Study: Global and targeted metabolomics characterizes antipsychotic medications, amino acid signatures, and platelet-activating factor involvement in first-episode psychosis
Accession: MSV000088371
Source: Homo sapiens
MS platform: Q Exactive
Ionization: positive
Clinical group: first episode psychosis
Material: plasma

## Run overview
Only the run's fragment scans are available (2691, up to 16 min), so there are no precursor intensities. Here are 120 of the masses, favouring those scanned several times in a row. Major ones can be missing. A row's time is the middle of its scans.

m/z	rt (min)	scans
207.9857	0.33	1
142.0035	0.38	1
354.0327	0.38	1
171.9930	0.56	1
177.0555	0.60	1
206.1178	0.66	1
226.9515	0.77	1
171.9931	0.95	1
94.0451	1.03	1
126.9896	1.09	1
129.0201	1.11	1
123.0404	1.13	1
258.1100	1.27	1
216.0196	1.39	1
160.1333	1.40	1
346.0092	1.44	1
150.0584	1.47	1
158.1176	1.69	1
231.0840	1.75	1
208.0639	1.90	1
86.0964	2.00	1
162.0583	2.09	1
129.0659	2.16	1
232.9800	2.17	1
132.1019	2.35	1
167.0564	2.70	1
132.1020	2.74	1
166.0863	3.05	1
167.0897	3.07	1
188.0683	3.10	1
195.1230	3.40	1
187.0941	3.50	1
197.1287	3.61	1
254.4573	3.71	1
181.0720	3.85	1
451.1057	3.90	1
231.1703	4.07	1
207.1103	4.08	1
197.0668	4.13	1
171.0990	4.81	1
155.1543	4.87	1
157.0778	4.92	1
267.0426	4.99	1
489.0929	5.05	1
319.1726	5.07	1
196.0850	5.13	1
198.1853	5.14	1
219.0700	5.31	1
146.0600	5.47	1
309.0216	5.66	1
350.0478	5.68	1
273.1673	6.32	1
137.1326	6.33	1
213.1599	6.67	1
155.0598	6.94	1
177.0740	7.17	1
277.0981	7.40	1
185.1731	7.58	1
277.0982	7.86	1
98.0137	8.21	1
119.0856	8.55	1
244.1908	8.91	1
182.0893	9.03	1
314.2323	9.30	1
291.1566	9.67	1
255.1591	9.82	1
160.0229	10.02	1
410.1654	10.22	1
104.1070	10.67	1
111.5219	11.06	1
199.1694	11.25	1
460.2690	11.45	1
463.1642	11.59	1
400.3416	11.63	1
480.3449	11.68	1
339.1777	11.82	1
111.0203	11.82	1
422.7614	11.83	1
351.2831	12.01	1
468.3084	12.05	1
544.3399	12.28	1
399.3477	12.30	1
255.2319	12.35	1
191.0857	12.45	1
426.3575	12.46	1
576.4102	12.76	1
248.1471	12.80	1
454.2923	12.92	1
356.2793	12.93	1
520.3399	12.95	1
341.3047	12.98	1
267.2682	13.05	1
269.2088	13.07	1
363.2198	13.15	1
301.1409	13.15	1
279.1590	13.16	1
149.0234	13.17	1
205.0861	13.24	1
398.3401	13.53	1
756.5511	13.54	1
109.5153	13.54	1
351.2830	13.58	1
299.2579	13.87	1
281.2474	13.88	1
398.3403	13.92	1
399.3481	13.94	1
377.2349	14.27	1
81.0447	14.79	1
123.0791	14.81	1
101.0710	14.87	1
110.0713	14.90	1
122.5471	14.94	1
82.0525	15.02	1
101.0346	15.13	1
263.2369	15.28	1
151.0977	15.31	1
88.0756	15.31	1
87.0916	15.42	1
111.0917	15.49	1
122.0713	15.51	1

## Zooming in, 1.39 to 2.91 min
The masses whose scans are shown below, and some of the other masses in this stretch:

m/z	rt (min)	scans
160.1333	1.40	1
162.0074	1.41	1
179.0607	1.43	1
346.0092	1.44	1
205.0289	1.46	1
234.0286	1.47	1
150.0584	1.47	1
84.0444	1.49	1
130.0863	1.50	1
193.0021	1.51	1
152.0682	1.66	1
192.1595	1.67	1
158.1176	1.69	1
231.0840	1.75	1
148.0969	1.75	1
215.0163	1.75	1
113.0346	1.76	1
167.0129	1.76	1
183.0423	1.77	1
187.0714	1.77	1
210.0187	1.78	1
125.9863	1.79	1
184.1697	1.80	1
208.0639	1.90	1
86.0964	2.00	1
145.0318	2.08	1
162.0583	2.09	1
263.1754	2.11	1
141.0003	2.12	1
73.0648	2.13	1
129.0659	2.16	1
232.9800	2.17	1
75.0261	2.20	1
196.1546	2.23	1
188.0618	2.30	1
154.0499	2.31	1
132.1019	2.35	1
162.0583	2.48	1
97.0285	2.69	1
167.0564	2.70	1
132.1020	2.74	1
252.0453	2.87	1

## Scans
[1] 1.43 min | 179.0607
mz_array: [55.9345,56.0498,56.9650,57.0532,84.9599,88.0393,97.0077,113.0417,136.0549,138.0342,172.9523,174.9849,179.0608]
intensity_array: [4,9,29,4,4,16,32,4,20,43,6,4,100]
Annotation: Precursor loses HNCO to 136.0549. By mass alone: 88.0393 C3H6NO2+, 56.0498 C3H6N+.

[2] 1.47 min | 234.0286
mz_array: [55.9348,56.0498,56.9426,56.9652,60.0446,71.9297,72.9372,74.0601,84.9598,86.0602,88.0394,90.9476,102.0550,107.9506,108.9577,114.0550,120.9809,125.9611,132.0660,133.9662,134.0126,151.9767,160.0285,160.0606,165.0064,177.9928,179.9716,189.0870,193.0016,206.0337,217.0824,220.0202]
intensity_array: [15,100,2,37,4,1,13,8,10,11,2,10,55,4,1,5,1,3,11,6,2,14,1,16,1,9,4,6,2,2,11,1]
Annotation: By mass alone: 102.0550 C4H8NO2+, 86.0602 C4H8NO+, 74.0601 C3H8NO+, 56.0498 C3H6N+.

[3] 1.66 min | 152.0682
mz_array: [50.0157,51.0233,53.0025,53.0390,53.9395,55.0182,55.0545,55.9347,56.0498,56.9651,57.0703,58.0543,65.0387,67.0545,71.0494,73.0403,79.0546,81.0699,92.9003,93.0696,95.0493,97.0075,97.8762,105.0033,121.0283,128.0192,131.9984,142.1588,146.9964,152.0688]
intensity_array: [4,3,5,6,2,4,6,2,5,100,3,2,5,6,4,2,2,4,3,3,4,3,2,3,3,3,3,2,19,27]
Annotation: Tentative composition C6H11NNaO2+. Another ion of the same compound would help confirm this. Much of the strong signal is not assigned to this ion.

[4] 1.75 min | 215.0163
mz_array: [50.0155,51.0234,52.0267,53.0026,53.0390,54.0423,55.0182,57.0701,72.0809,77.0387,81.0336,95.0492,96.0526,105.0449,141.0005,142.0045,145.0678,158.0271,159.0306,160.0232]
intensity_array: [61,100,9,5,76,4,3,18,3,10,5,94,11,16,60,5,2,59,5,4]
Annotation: Tentative composition C6H8NaO7+. Another ion of the same compound would help confirm this.
Assigned peaks: m/z 53.0390 C4H5+; m/z 53.0026 C3HO+; m/z 51.0234 C4H3+; m/z 50.0155 C4H2+•

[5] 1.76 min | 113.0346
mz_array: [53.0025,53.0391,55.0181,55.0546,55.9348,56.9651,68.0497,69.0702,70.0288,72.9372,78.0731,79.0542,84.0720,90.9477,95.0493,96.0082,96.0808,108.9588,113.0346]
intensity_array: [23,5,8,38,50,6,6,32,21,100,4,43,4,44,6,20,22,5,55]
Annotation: Composition C4H5N2O2+; not identified further. Much of the strong signal is not assigned to this ion.

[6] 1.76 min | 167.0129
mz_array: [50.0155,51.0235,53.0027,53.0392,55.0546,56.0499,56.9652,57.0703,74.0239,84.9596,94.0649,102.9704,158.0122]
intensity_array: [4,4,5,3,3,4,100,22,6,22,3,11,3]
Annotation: Likely inorganic or metal-containing ion.

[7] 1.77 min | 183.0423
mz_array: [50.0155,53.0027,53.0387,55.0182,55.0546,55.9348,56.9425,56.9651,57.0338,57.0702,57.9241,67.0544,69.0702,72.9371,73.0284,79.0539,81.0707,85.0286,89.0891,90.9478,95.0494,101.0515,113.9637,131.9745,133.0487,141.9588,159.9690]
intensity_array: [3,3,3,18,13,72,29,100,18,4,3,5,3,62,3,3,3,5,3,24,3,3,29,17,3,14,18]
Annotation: Likely iron adduct ion: FeC3H15N2O3+.

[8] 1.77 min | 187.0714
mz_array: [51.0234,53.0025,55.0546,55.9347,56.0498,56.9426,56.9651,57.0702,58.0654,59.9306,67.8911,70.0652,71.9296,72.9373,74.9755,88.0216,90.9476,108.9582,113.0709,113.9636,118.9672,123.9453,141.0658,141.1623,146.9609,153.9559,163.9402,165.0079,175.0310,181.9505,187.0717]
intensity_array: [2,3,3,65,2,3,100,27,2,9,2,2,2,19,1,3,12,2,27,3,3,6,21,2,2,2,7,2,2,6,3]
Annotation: Composition C7H11N2O4+; not identified further. A better scan would help confirm this. Much of the strong signal is not assigned to this ion.

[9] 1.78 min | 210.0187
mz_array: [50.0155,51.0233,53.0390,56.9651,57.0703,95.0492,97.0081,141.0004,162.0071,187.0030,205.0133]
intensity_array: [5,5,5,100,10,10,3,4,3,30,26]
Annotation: No confident match or formula.

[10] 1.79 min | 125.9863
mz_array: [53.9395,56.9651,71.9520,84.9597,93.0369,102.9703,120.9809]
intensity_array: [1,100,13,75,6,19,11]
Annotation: Likely inorganic or metal-containing ion.

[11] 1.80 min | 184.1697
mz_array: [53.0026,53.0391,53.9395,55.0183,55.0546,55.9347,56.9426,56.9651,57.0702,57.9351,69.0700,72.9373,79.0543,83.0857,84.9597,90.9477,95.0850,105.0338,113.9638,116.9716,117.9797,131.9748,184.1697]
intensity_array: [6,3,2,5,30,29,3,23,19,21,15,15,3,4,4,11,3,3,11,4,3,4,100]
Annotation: Composition C11H22NO+; not identified further.

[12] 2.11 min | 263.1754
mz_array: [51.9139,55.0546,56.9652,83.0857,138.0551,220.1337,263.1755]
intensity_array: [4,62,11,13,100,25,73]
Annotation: Tentative composition C15H23N2O2+.
Structure candidates for C15H22N2O2 [M+H]+, most likely first: 0.10 4-(2-aminoethoxy)-N-cyclohexylbenzamide, NCCOc1ccc(C(=O)NC2CCCCC2)cc1; 0.90 something else
Assigned peaks: m/z 263.1755 C15H23N2O2+ precursor; m/z 220.1337 C13H18NO2+; m/z 138.0551 C7H8NO2+; m/z 83.0857 C6H11+; m/z 55.0546 C4H7+

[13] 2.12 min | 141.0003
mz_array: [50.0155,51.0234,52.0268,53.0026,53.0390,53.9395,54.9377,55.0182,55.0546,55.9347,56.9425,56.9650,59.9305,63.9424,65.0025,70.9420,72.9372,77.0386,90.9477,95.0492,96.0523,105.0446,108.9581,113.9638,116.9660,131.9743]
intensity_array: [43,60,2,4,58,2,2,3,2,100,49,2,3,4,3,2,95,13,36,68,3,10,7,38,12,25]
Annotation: Composition C6H5O2S+; not identified further. Possibly formed in the source. Much of the strong signal is not assigned to this ion.

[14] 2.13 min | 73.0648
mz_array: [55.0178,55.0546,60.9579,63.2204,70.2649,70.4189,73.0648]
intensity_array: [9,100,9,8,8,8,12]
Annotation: Ion C4H9O+, likely [M+H]+ of C4H8O; structure open.
Structure candidates for C4H8O [M+H]+, most likely first: 0.11 2-methylpropanal, CC(C)C=O; 0.11 Butanone, CCC(C)=O; 0.09 3-Buten-1-ol, C=CCCO; 0.09 Cyclobutanol, OC1CCC1; 0.60 something else
Assigned peaks: m/z 73.0648 C4H9O+ precursor; m/z 55.0546 C4H7+

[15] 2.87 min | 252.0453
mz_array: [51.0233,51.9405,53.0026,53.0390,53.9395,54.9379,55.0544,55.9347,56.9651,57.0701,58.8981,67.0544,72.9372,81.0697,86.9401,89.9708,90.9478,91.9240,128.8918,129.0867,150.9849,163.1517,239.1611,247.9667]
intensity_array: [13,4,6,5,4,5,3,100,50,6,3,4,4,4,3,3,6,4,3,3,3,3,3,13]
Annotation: Likely inorganic or metal-containing ion.

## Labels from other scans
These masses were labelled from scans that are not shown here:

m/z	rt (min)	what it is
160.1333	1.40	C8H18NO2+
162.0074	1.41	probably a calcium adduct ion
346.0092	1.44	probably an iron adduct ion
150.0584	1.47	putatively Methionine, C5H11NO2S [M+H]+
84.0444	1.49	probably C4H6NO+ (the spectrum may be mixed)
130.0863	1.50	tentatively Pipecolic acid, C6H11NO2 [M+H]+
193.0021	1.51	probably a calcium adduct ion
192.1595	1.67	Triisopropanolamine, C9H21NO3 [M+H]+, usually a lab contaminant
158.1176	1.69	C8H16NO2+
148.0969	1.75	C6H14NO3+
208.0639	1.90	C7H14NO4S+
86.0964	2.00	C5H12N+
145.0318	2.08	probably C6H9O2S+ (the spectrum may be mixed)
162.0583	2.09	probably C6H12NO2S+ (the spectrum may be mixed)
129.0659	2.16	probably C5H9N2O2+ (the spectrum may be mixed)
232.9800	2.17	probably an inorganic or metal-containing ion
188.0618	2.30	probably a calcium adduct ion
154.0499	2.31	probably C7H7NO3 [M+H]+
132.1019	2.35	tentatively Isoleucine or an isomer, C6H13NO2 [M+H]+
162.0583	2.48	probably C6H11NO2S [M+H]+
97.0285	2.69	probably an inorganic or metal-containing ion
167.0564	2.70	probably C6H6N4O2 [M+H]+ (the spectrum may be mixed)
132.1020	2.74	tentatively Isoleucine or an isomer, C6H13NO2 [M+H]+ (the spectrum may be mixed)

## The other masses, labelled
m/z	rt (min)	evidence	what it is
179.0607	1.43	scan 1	unassigned
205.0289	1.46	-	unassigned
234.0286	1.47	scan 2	unassigned
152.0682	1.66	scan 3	tentatively C6H11NNaO2+ (the spectrum may be mixed)
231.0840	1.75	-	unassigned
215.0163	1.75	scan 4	tentatively C6H8NaO7+
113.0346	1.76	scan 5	probably C4H5N2O2+ (the spectrum may be mixed)
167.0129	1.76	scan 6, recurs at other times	probably an inorganic or metal-containing ion (perhaps background, or a peak's tail)
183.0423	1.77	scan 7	probably an iron adduct ion
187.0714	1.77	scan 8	probably C7H11N2O4+ (the spectrum may be mixed)
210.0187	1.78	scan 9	unassigned
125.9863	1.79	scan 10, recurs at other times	probably an inorganic or metal-containing ion (perhaps background, or a peak's tail)
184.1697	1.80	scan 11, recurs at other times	probably C11H22NO+ (perhaps background, or a peak's tail)
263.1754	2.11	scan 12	tentatively C15H23N2O2+
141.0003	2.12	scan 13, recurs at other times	probably C6H5O2S+ (the spectrum may be mixed) (perhaps background, or a peak's tail)
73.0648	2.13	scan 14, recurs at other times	probably C4H8O [M+H]+ (perhaps background, or a peak's tail)
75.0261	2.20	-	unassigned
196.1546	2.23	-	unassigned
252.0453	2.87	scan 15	probably an inorganic or metal-containing ion